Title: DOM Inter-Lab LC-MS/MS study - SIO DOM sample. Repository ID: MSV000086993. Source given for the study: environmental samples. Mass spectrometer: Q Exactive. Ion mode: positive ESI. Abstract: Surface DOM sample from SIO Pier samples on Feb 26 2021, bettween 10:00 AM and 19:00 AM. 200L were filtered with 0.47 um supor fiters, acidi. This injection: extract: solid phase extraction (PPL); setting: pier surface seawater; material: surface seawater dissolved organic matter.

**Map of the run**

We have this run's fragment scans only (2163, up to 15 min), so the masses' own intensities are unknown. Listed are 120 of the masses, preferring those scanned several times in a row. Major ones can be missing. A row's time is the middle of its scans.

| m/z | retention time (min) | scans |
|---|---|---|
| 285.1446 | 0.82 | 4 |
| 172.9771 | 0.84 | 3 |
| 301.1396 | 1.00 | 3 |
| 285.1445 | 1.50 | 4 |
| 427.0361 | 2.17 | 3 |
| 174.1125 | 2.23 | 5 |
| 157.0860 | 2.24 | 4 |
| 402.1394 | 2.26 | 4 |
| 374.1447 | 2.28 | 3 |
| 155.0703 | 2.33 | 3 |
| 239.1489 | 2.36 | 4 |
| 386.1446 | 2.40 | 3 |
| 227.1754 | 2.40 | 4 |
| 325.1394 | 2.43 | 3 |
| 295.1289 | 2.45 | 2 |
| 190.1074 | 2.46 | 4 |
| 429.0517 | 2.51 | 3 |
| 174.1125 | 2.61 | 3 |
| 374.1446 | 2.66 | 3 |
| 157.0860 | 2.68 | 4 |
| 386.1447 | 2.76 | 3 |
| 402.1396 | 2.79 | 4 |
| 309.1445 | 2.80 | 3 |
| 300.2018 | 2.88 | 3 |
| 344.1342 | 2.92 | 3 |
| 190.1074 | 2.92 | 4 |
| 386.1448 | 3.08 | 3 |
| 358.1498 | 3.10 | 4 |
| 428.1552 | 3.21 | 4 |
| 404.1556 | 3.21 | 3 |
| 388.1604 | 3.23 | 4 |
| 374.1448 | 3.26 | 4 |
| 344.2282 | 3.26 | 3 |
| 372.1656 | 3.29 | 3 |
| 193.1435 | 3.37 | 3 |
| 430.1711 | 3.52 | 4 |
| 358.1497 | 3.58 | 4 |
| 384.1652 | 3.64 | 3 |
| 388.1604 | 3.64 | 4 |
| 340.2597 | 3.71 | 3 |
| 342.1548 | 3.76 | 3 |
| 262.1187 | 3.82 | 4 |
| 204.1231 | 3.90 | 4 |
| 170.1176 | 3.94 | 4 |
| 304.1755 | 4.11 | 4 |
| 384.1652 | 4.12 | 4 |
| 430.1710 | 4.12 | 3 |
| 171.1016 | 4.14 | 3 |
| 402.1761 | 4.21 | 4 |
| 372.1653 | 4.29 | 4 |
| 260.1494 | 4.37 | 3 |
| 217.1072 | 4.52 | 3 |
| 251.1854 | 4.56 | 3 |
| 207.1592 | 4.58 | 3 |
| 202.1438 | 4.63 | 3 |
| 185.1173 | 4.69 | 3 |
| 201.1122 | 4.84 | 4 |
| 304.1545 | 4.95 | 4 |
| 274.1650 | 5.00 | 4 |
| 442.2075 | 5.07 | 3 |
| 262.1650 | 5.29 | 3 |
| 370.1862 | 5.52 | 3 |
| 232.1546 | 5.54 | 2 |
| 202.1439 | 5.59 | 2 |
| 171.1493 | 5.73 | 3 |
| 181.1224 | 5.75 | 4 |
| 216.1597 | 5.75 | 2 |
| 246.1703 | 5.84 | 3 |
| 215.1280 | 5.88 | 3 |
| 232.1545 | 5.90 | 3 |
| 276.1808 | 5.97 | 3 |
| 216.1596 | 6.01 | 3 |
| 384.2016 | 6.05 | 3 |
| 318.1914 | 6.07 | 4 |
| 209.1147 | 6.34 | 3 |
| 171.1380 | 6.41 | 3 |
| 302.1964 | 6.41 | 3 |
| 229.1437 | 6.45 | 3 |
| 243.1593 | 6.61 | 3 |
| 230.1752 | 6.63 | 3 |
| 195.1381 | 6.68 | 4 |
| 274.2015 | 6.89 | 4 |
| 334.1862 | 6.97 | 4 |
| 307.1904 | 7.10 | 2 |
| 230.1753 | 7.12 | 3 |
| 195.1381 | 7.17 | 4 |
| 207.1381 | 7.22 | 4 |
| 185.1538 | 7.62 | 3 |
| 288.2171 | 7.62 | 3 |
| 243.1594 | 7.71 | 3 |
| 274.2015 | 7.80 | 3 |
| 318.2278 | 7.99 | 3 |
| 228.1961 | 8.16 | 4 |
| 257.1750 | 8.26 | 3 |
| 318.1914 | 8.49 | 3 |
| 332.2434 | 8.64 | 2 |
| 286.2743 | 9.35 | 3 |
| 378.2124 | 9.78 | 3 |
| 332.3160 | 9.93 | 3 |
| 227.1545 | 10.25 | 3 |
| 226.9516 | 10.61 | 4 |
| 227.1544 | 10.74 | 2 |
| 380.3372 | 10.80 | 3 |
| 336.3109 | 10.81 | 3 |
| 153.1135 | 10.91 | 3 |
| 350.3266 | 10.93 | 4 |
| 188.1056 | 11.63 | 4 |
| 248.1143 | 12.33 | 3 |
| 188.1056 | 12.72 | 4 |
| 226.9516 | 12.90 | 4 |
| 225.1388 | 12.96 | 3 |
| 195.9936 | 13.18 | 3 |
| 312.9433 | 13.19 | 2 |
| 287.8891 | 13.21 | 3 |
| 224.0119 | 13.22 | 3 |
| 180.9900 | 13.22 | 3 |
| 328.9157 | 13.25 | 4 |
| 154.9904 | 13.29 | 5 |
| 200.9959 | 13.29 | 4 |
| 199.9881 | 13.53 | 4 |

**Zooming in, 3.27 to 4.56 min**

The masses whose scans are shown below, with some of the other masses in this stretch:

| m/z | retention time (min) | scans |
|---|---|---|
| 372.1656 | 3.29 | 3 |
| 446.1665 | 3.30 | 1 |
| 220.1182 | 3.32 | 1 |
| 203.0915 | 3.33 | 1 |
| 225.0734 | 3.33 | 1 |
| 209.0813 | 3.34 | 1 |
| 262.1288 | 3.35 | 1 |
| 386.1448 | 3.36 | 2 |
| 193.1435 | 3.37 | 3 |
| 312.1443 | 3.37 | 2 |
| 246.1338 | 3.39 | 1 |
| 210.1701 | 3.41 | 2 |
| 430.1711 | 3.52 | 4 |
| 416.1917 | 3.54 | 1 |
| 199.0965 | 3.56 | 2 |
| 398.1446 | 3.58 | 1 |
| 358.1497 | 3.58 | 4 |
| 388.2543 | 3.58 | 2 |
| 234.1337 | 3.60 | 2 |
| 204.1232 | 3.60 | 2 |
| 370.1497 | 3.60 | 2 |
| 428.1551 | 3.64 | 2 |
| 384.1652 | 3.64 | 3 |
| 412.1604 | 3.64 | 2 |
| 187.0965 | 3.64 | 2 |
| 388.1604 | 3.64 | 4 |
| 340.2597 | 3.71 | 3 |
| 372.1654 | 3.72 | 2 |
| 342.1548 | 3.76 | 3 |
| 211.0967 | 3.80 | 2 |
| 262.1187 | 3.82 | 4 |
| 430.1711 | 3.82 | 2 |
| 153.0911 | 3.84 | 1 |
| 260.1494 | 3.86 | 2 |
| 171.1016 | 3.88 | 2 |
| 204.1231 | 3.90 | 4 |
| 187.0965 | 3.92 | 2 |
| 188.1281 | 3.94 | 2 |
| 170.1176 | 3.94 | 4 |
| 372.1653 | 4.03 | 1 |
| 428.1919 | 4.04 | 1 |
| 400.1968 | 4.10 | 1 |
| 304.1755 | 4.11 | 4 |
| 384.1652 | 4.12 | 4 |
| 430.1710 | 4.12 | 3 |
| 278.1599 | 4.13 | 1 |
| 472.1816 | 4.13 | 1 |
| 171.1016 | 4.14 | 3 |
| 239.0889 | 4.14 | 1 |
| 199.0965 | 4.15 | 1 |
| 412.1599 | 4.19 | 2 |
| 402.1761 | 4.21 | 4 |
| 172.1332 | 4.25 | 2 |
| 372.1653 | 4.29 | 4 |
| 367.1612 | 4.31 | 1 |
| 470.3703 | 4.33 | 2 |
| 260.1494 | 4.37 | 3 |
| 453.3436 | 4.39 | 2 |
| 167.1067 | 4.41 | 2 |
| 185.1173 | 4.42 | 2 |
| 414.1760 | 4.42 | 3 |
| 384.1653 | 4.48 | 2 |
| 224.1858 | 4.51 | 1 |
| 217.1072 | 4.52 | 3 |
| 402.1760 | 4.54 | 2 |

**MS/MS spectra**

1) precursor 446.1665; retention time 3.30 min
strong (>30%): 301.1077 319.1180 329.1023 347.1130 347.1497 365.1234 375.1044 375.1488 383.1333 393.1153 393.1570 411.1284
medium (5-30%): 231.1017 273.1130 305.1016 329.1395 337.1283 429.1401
Ion C19H28NO11+, likely [M+NH4]+ of C19H24O11; structure open. Confidence 0.90.
Assigned peaks: m/z 231.1017 C14H15O3+ | m/z 273.1130 C16H17O4+ | m/z 301.1077 C17H17O5+ | m/z 305.1016 C16H17O6+ | m/z 319.1180 C17H19O6+ | m/z 329.1023 C18H17O6+ | m/z 337.1283 C17H21O7+ (loss of C2H7NO4) | m/z 347.1130 C18H19O7+ | m/z 365.1234 C18H21O8+ | m/z 383.1333 C18H23O9+ (loss of CH5NO2) | m/z 411.1284 C19H23O10+ (loss of H2O + NH3) | m/z 429.1401 C19H25O11+ (loss of NH3)

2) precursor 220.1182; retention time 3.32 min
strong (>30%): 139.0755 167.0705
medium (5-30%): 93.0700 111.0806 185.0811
The ion is C9H18NO5+. Confidence 1.00.
Assigned peaks: m/z 93.0700 C7H9+ | m/z 111.0806 C7H11O+ (loss of C2H7NO4) | m/z 139.0755 C8H11O2+ | m/z 167.0705 C9H11O3+ (loss of 2 H2O + NH3) | m/z 185.0811 C9H13O4+ (loss of H2O + NH3)

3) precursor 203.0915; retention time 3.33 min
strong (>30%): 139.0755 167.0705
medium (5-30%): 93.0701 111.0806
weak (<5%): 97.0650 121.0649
Ion C9H15O5+, likely [M+H]+ of C9H14O5; structure open. Confidence 0.89.
Assigned peaks: m/z 93.0701 C7H9+ (loss of C2H6O5) | m/z 97.0650 C6H9O+ (loss of C3H6O4) | m/z 111.0806 C7H11O+ (loss of C2H4O4) | m/z 121.0649 C8H9O+ | m/z 139.0755 C8H11O2+ (loss of CH2O2 + H2O) | m/z 167.0705 C9H11O3+ (loss of 2 H2O)

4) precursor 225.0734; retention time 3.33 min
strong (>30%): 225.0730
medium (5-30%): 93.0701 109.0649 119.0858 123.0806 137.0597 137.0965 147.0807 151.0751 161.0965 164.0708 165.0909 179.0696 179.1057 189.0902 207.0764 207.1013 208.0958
Elutes with scan 3, and the two masses fit one molecule, C9H14O5, as [M+H]+ there and [M+Na]+ here. That would make the ion C9H14NaO5+.

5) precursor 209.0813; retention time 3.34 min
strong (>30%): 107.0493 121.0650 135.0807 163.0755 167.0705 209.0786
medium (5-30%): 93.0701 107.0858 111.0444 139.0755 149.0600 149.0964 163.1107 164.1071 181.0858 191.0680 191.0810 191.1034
The ion is C11H13O4+. Confidence 1.00.
Assigned peaks: m/z 93.0701 C7H9+ (loss of C4H4O4) | m/z 107.0493 C7H7O+ (loss of C4H6O3) | m/z 107.0858 C8H11+ (loss of C3H2O4) | m/z 111.0444 C6H7O2+ (loss of C5H6O2) | m/z 121.0650 C8H9O+ (loss of C3H4O3) | m/z 135.0807 C9H11O+ (loss of C2H2O3) | m/z 139.0755 C8H11O2+ (loss of C3H2O2) | m/z 149.0600 C9H9O2+ (loss of C2H4O2) | m/z 163.0755 C10H11O2+ (loss of CH2O2) | m/z 167.0705 C9H11O3+ (loss of C2H2O) | m/z 181.0858 C10H13O3+ (loss of CO) | m/z 209.0786 C11H13O4+ precursor

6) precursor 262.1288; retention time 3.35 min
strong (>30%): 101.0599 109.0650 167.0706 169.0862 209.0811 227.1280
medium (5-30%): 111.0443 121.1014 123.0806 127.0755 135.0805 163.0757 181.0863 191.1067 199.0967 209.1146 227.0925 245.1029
Ion C11H20NO6+, likely [M+NH4]+ of C11H16O6; structure open. Confidence 0.96.
Assigned peaks: m/z 101.0599 C5H9O2+ (loss of C6H11NO4) | m/z 109.0650 C7H9O+ (loss of C4H11NO5) | m/z 111.0443 C6H7O2+ (loss of C5H13NO4) | m/z 121.1014 C9H13+ (loss of C2H7NO6) | m/z 123.0806 C8H11O+ (loss of C3H9NO5) | m/z 127.0755 C7H11O2+ (loss of C4H9NO4) | m/z 135.0805 C9H11O+ | m/z 163.0757 C10H11O2+ | m/z 167.0706 C9H11O3+ | m/z 169.0862 C9H13O3+ (loss of C2H7NO3) | m/z 181.0863 C10H13O3+ | m/z 199.0967 C10H15O4+ (loss of CH5NO2) | m/z 209.0811 C11H13O4+ (loss of 2 H2O + NH3) | m/z 227.0925 C11H15O5+ (loss of H2O + NH3) | m/z 245.1029 C11H17O6+ (loss of NH3)

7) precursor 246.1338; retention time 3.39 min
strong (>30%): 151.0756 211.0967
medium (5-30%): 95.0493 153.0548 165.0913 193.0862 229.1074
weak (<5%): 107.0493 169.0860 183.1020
Ion C11H20NO5+, likely [M+NH4]+ of C11H16O5; structure open. Confidence 0.99.
Structure candidates for C11H16O5 [M+NH4]+, most likely first: 4,7,10-trioxoundecanoic acid, CC(=O)CCC(=O)CCC(=O)CCC(=O)O (0.33) | none of these (0.67)
Assigned peaks: m/z 95.0493 C6H7O+ (loss of C5H13NO4) | m/z 107.0493 C7H7O+ | m/z 151.0756 C9H11O2+ | m/z 153.0548 C8H9O3+ | m/z 165.0913 C10H13O2+ | m/z 169.0860 C9H13O3+ (loss of C2H7NO2) | m/z 183.1020 C10H15O3+ (loss of CH5NO2) | m/z 193.0862 C11H13O3+ (loss of 2 H2O + NH3) | m/z 211.0967 C11H15O4+ (loss of H2O + NH3) | m/z 229.1074 C11H17O5+ (loss of NH3)

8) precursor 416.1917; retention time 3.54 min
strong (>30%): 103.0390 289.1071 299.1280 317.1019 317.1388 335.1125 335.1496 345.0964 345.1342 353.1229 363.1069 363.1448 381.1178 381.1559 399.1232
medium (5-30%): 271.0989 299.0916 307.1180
Ion C19H30NO9+, likely [M+NH4]+ of C19H26O9; structure open. Confidence 0.96.
Assigned peaks: m/z 103.0390 C4H7O3+ | m/z 289.1071 C16H17O5+ | m/z 299.0916 C17H15O5+ | m/z 299.1280 C18H19O4+ | m/z 307.1180 C16H19O6+ | m/z 317.1019 C17H17O6+ | m/z 317.1388 C18H21O5+ | m/z 335.1125 C17H19O7+ | m/z 335.1496 C18H23O6+ | m/z 345.1342 C19H21O6+ | m/z 353.1229 C17H21O8+ | m/z 363.1448 C19H23O7+ (loss of 2 H2O + NH3) | m/z 381.1559 C19H25O8+ (loss of H2O + NH3)

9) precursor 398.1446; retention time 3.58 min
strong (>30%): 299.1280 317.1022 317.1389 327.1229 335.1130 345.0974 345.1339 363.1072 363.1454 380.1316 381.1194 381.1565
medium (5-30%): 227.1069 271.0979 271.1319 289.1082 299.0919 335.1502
The ion is C18H24NO9+. Confidence 0.95.
Assigned peaks: m/z 227.1069 C15H15O2+ (loss of C3H9NO7) | m/z 289.1082 C16H17O5+ (loss of C2H7NO4) | m/z 299.0919 C17H15O5+ | m/z 317.1022 C17H17O6+ | m/z 335.1130 C17H19O7+ (loss of CH5NO2) | m/z 345.0974 C18H17O7+ (loss of 2 H2O + NH3) | m/z 363.1072 C18H19O8+ (loss of H2O + NH3) | m/z 381.1194 C18H21O9+ (loss of NH3)

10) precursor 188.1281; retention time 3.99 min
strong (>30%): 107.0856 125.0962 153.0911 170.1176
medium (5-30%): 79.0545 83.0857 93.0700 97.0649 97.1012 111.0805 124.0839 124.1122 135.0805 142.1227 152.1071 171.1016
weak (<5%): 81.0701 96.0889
[M+H]+ of C9H17NO3; best candidate, uncertain: 9-amino-9-oxononanoic acid, NC(=O)CCCCCCCC(=O)O. Confidence 0.52.
Structure candidates for C9H17NO3 [M+H]+, most likely first: 9-amino-9-oxononanoic acid, NC(=O)CCCCCCCC(=O)O (0.52) | 8-amino-7-oxononanoic acid, CC(N)C(=O)CCCCCC(=O)O (0.07) | 8-amino-2-methyl-8-oxooctanoic acid, CC(CCCCCC(N)=O)C(=O)O (0.05) | none of these (0.36)
Assigned peaks: m/z 79.0545 C6H7+ | m/z 81.0701 C6H9+ (loss of C3H9NO3) | m/z 83.0857 C6H11+ (loss of C3H7NO3) | m/z 93.0700 C7H9+ | m/z 97.0649 C6H9O+ (loss of C3H9NO2) | m/z 97.1012 C7H13+ (loss of C2H5NO3) | m/z 107.0856 C8H11+ | m/z 111.0805 C7H11O+ (loss of C2H7NO2) | m/z 124.1122 C8H14N+ (loss of CH2O2 + H2O) | m/z 125.0962 C8H13O+ (loss of CH5NO2) | m/z 135.0805 C9H11O+ (loss of 2 H2O + NH3) | m/z 142.1227 C8H16NO+ (loss of CH2O2) | m/z 152.1071 C9H14NO+ (loss of 2 H2O) | m/z 153.0911 C9H13O2+ (loss of H2O + NH3) | m/z 170.1176 C9H16NO2+ (loss of H2O) | m/z 171.1016 C9H15O3+ (loss of NH3)

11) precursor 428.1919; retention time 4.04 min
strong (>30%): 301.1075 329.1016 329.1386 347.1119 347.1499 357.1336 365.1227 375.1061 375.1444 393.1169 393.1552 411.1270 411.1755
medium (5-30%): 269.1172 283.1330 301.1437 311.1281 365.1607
Ion C20H30NO9+, likely [M+NH4]+ of C20H26O9; structure open. Confidence 0.97.
Assigned peaks: m/z 269.1172 C17H17O3+ | m/z 283.1330 C18H19O3+ | m/z 301.1075 C17H17O5+ | m/z 301.1437 C18H21O4+ | m/z 311.1281 C19H19O4+ | m/z 329.1016 C18H17O6+ | m/z 329.1386 C19H21O5+ | m/z 347.1119 C18H19O7+ | m/z 347.1499 C19H23O6+ | m/z 357.1336 C20H21O6+ | m/z 365.1227 C18H21O8+ | m/z 365.1607 C19H25O7+ (loss of CH5NO2) | m/z 375.1444 C20H23O7+ (loss of 2 H2O + NH3) | m/z 393.1552 C20H25O8+ (loss of H2O + NH3)

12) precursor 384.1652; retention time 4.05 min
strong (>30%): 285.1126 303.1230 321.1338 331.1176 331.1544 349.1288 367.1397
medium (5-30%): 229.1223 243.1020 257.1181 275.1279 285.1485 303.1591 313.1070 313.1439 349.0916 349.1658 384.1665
Ion C18H26NO8+, likely [M+NH4]+ of C18H22O8; structure open. Confidence 0.96.
Assigned peaks: m/z 229.1223 C15H17O2+ (loss of C3H9NO6) | m/z 243.1020 C15H15O3+ | m/z 257.1181 C16H17O3+ | m/z 275.1279 C16H19O4+ (loss of C2H7NO4) | m/z 285.1126 C17H17O4+ | m/z 303.1230 C17H19O5+ | m/z 313.1070 C18H17O5+ | m/z 321.1338 C17H21O6+ (loss of CH5NO2) | m/z 331.1176 C18H19O6+ (loss of 2 H2O + NH3) | m/z 349.1288 C18H21O7+ (loss of H2O + NH3) | m/z 367.1397 C18H23O8+ (loss of NH3) | m/z 384.1665 C18H26NO8+ precursor

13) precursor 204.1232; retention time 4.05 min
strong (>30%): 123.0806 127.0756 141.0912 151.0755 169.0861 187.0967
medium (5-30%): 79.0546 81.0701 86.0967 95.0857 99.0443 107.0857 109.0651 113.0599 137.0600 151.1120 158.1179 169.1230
The ion is C9H18NO4+. Confidence 1.00.
Assigned peaks: m/z 79.0546 C6H7+ | m/z 81.0701 C6H9+ (loss of C3H9NO4) | m/z 95.0857 C7H11+ (loss of C2H7NO4) | m/z 99.0443 C5H7O2+ (loss of C4H11NO2) | m/z 107.0857 C8H11+ | m/z 109.0651 C7H9O+ | m/z 113.0599 C6H9O2+ (loss of C3H9NO2) | m/z 123.0806 C8H11O+ | m/z 127.0756 C7H11O2+ (loss of C2H7NO2) | m/z 137.0600 C8H9O2+ | m/z 141.0912 C8H13O2+ (loss of CH5NO2) | m/z 151.0755 C9H11O2+ (loss of 2 H2O + NH3) | m/z 158.1179 C8H16NO2+ (loss of CH2O2) | m/z 169.0861 C9H13O3+ (loss of H2O + NH3) | m/z 187.0967 C9H15O4+ (loss of NH3)

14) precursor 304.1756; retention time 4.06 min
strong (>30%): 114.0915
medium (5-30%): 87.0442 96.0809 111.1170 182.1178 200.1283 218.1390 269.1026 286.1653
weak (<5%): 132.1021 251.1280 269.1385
The ion is C14H26NO6+. Confidence 0.99.
Assigned peaks: m/z 87.0442 C4H7O2+ | m/z 96.0809 C6H10N+ | m/z 111.1170 C8H15+ (loss of C6H11NO6) | m/z 114.0915 C6H12NO+ (loss of C8H14O5) | m/z 132.1021 C6H14NO2+ (loss of C8H12O4) | m/z 182.1178 C10H16NO2+ (loss of C4H10O4) | m/z 200.1283 C10H18NO3+ (loss of C4H8O3) | m/z 218.1390 C10H20NO4+ (loss of C4H6O2) | m/z 251.1280 C14H19O4+ (loss of 2 H2O + NH3) | m/z 269.1385 C14H21O5+ (loss of H2O + NH3) | m/z 286.1653 C14H24NO5+ (loss of H2O)

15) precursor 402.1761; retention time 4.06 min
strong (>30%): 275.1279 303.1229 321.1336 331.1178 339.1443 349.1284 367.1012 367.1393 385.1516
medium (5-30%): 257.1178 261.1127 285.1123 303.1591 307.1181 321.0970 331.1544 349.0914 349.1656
Ion C18H28NO9+, likely [M+NH4]+ of C18H24O9; structure open. Confidence 0.99.
Assigned peaks: m/z 257.1178 C16H17O3+ | m/z 261.1127 C15H17O4+ | m/z 275.1279 C16H19O4+ | m/z 285.1123 C17H17O4+ | m/z 303.1229 C17H19O5+ | m/z 307.1181 C16H19O6+ | m/z 321.0970 C16H17O7+ | m/z 321.1336 C17H21O6+ | m/z 331.1178 C18H19O6+ | m/z 339.1443 C17H23O7+ (loss of CH5NO2) | m/z 349.1284 C18H21O7+ (loss of 2 H2O + NH3) | m/z 367.1393 C18H23O8+ (loss of H2O + NH3)

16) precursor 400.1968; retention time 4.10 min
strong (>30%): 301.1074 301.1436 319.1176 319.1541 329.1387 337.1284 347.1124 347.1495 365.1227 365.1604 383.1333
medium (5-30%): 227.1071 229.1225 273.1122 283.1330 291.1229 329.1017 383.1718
Ion C19H30NO8+, likely [M+NH4]+ of C19H26O8; structure open. Confidence 0.94.
Assigned peaks: m/z 273.1122 C16H17O4+ | m/z 283.1330 C18H19O3+ | m/z 291.1229 C16H19O5+ | m/z 301.1074 C17H17O5+ | m/z 301.1436 C18H21O4+ | m/z 319.1176 C17H19O6+ | m/z 319.1541 C18H23O5+ | m/z 329.1387 C19H21O5+ | m/z 337.1284 C17H21O7+ | m/z 347.1495 C19H23O6+ (loss of 2 H2O + NH3) | m/z 365.1604 C19H25O7+ (loss of H2O + NH3)

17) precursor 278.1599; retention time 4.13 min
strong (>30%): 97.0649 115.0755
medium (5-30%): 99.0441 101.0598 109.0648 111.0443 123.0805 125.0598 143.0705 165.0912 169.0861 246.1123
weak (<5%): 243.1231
Ion C12H24NO6+, likely [M+NH4]+ of C12H20O6; structure open. Confidence 0.89.
Assigned peaks: m/z 97.0649 C6H9O+ (loss of C6H15NO5) | m/z 99.0441 C5H7O2+ (loss of C7H17NO4) | m/z 101.0598 C5H9O2+ (loss of C7H15NO4) | m/z 109.0648 C7H9O+ | m/z 111.0443 C6H7O2+ | m/z 115.0755 C6H11O2+ (loss of C6H13NO4) | m/z 123.0805 C8H11O+ | m/z 125.0598 C7H9O2+ | m/z 143.0705 C7H11O3+ (loss of C5H13NO3) | m/z 165.0912 C10H13O2+ | m/z 169.0861 C9H13O3+ | m/z 243.1231 C12H19O5+ (loss of H2O + NH3)

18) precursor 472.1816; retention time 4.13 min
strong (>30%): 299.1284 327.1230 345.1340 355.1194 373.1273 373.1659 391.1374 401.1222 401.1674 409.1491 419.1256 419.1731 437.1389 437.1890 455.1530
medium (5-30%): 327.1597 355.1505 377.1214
The ion is C21H30NO11+.

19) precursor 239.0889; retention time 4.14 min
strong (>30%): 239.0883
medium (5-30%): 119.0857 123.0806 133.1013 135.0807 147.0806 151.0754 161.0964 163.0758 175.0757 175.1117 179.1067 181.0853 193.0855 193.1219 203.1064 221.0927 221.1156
The ion is C10H16NaO5+. Another ion of the same compound would help confirm this. Confidence 0.97.
Assigned peaks: m/z 119.0857 C9H11+ | m/z 123.0806 C8H11O+ (loss of C2H5NaO4) | m/z 135.0807 C9H11O+ | m/z 147.0806 C10H11O+ | m/z 151.0754 C9H11O2+ | m/z 163.0758 C10H11O2+ | m/z 181.0853 C10H13O3+ | m/z 239.0883 C10H16NaO5+ precursor

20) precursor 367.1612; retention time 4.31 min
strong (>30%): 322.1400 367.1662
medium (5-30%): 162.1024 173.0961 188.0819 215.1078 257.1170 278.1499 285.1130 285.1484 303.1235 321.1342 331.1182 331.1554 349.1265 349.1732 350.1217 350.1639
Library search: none. Formula: undetermined. Neutral losses: CH3NO to 322.1400. Low-mass fragments fit 162.1024 C9H12N3+.

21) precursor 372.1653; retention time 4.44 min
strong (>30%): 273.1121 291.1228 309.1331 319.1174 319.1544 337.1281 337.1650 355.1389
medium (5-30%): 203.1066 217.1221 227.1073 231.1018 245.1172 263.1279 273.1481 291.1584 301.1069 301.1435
Ion C17H26NO8+, likely [M+NH4]+ of C17H22O8; structure open. Confidence 0.96.
Assigned peaks: m/z 203.1066 C13H15O2+ (loss of C4H11NO6) | m/z 217.1221 C14H17O2+ (loss of C3H9NO6) | m/z 227.1073 C15H15O2+ | m/z 231.1018 C14H15O3+ | m/z 245.1172 C15H17O3+ | m/z 263.1279 C15H19O4+ (loss of C2H7NO4) | m/z 273.1121 C16H17O4+ | m/z 291.1228 C16H19O5+ | m/z 301.1069 C17H17O5+ | m/z 309.1331 C16H21O6+ (loss of CH5NO2) | m/z 319.1174 C17H19O6+ (loss of 2 H2O + NH3) | m/z 337.1281 C17H21O7+ (loss of H2O + NH3) | m/z 355.1389 C17H23O8+ (loss of NH3)

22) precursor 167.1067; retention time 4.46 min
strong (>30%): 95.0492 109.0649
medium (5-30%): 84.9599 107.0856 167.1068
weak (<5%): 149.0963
The ion is C10H15O2+. Confidence 1.00.
Assigned peaks: m/z 95.0492 C6H7O+ (loss of C4H8O) | m/z 107.0856 C8H11+ (loss of C2H4O2) | m/z 109.0649 C7H9O+ (loss of C3H6O) | m/z 149.0963 C10H13O+ (loss of H2O) | m/z 167.1068 C10H15O2+ precursor

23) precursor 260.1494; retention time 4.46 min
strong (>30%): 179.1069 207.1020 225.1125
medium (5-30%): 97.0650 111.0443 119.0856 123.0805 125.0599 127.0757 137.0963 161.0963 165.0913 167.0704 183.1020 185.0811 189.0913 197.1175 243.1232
Ion C12H22NO5+, likely [M+NH4]+ of C12H18O5; structure open. Confidence 0.97.
Assigned peaks: m/z 97.0650 C6H9O+ (loss of C6H13NO4) | m/z 111.0443 C6H7O2+ (loss of C6H15NO3) | m/z 119.0856 C9H11+ | m/z 123.0805 C8H11O+ (loss of C4H11NO4) | m/z 125.0599 C7H9O2+ (loss of C5H13NO3) | m/z 127.0757 C7H11O2+ (loss of C5H11NO3) | m/z 137.0963 C9H13O+ (loss of C3H9NO4) | m/z 161.0963 C11H13O+ | m/z 165.0913 C10H13O2+ | m/z 167.0704 C9H11O3+ | m/z 179.1069 C11H15O2+ | m/z 183.1020 C10H15O3+ (loss of C2H7NO2) | m/z 185.0811 C9H13O4+ (loss of C3H9NO) | m/z 189.0913 C12H13O2+ | m/z 197.1175 C11H17O3+ (loss of CH5NO2) | m/z 207.1020 C12H15O3+ (loss of 2 H2O + NH3) | m/z 225.1125 C12H17O4+ (loss of H2O + NH3) | m/z 243.1232 C12H19O5+ (loss of NH3)

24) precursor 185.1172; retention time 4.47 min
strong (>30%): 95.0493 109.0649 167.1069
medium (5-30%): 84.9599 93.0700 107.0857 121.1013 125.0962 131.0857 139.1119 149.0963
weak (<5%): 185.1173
The ion is C10H17O3+. Confidence 1.00.
Assigned peaks: m/z 93.0700 C7H9+ (loss of C3H8O3) | m/z 95.0493 C6H7O+ (loss of C4H10O2) | m/z 107.0857 C8H11+ (loss of C2H6O3) | m/z 109.0649 C7H9O+ (loss of C3H8O2) | m/z 121.1013 C9H13+ (loss of CH2O2 + H2O) | m/z 125.0962 C8H13O+ (loss of C2H4O2) | m/z 131.0857 C10H11+ (loss of 3 H2O) | m/z 139.1119 C9H15O+ (loss of CH2O2) | m/z 149.0963 C10H13O+ (loss of 2 H2O) | m/z 167.1069 C10H15O2+ (loss of H2O) | m/z 185.1173 C10H17O3+ precursor

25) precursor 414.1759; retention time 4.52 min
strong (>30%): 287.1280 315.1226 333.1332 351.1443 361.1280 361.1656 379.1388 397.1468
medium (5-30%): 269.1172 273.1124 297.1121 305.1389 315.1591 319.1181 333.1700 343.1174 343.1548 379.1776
Ion C19H28NO9+, likely [M+NH4]+ of C19H24O9; structure open. Confidence 0.97.
Assigned peaks: m/z 269.1172 C17H17O3+ | m/z 273.1124 C16H17O4+ | m/z 287.1280 C17H19O4+ | m/z 297.1121 C18H17O4+ | m/z 305.1389 C17H21O5+ (loss of C2H7NO4) | m/z 315.1226 C18H19O5+ | m/z 319.1181 C17H19O6+ | m/z 333.1332 C18H21O6+ | m/z 343.1174 C19H19O6+ | m/z 351.1443 C18H23O7+ (loss of CH5NO2) | m/z 361.1280 C19H21O7+ (loss of 2 H2O + NH3) | m/z 379.1388 C19H23O8+ (loss of H2O + NH3)

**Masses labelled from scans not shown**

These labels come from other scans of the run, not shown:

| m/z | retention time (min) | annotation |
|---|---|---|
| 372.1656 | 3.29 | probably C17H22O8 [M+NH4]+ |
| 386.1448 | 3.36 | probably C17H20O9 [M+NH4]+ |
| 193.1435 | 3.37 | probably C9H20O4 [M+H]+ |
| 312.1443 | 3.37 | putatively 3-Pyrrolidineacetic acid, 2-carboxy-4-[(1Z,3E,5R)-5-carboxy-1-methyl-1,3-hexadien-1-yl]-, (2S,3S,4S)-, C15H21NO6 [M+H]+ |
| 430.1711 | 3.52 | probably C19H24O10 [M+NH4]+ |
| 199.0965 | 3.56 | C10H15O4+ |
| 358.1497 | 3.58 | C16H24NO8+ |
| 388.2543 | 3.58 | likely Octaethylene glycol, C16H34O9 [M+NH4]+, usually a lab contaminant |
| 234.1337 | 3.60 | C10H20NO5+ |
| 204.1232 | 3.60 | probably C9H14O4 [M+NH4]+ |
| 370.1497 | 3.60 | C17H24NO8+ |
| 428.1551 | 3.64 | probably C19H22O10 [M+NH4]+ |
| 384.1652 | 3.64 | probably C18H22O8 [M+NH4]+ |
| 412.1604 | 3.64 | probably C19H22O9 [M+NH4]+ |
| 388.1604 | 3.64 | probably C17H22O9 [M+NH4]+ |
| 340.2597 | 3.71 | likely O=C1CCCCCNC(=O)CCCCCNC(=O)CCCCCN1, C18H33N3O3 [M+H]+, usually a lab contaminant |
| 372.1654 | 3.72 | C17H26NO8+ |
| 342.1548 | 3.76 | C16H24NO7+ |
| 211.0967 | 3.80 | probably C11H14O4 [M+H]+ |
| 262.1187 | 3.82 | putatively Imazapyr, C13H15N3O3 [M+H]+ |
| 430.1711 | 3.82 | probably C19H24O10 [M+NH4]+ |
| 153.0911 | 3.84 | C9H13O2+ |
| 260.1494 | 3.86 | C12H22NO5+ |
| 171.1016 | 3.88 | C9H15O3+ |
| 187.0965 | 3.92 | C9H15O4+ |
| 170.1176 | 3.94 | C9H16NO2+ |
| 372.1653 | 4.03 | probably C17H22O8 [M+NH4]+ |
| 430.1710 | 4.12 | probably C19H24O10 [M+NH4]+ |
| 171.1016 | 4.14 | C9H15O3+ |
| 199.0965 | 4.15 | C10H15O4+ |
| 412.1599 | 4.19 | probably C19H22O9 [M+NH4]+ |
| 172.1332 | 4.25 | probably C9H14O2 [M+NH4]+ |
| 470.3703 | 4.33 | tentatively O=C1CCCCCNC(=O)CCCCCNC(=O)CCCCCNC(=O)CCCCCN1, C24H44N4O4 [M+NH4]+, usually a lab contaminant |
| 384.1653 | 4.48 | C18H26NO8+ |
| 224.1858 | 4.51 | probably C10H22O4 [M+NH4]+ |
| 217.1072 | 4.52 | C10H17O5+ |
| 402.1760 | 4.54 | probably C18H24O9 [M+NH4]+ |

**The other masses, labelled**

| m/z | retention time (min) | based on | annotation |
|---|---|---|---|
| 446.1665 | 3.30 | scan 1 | probably C19H24O11 [M+NH4]+ |
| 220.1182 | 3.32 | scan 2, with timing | probably [M+NH4]+ of the molecule that gives 203.0915 (C9H14O5) |
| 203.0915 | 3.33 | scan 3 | probably C9H14O5 [M+H]+ |
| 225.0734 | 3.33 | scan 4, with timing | probably [M+Na]+ of the molecule that gives 203.0915 (C9H14O5) |
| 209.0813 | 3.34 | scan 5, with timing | probably [M+H-2H2O]+ of the molecule that gives 262.1288 (C11H16O6) |
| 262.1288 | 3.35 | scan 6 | probably C11H16O6 [M+NH4]+ |
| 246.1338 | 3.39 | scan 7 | probably C11H16O5 [M+NH4]+ |
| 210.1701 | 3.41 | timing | probably [M+NH4]+ of the molecule that gives 193.1435 (C9H20O4) |
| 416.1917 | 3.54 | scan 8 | probably C19H26O9 [M+NH4]+ |
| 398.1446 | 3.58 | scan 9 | C18H24NO9+ |
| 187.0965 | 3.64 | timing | probably [M+H]+ of the molecule that gives 204.1232 (C9H14O4) |
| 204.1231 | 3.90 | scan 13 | C9H18NO4+ |
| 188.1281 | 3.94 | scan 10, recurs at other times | tentatively 9-amino-9-oxononanoic acid, C9H17NO3 [M+H]+ (perhaps background, or a peak's tail) |
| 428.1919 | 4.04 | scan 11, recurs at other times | probably C20H26O9 [M+NH4]+ (perhaps background, or a peak's tail) |
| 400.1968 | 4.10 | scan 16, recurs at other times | probably C19H26O8 [M+NH4]+ (perhaps background, or a peak's tail) |
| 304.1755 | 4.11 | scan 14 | C14H26NO6+ |
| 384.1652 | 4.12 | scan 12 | probably C18H22O8 [M+NH4]+ |
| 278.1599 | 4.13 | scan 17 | probably C12H20O6 [M+NH4]+ |
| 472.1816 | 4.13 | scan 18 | probably C21H30NO11+ |
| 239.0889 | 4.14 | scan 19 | probably C10H16NaO5+ |
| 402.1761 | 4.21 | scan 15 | probably C18H24O9 [M+NH4]+ |
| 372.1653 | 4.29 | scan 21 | probably C17H22O8 [M+NH4]+ |
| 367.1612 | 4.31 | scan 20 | no label |
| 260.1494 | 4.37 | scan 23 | probably C12H18O5 [M+NH4]+ |
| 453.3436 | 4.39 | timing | probably [M+H]+ of the molecule that gives 470.3703 (tentatively O=C1CCCCCNC(=O)CCCCCNC(=O)CCCCCNC(=O)CCCCCN1), usually a lab contaminant |
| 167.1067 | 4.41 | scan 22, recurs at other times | C10H15O2+ (perhaps background, or a peak's tail) |
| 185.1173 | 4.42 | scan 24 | C10H17O3+ |
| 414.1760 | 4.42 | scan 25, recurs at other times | probably C19H24O9 [M+NH4]+ (perhaps background, or a peak's tail) |

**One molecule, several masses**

- At 3.33 min, 3 masses probably come from one molecule, C9H14O5: 203.0915 [M+H]+, 225.0734 [M+Na]+ and 220.1182 [M+NH4]+.
- At 3.35 min, 2 masses probably come from one molecule, C11H16O6: 262.1288 [M+NH4]+ and 209.0813 [M+H-2H2O]+.
- At 3.37 min, 2 masses probably come from one molecule, C9H20O4: 193.1435 [M+H]+ and 210.1701 [M+NH4]+.
- At 3.60 min, 2 masses probably come from one molecule, C9H14O4: 204.1232 [M+NH4]+ and 187.0965 [M+H]+.
- At 4.33 min, 2 masses probably come from one molecule, tentatively O=C1CCCCCNC(=O)CCCCCNC(=O)CCCCCNC(=O)CCCCCN1 (C24H44N4O4), usually a lab contaminant: 470.3703 [M+NH4]+ and 453.3436 [M+H]+.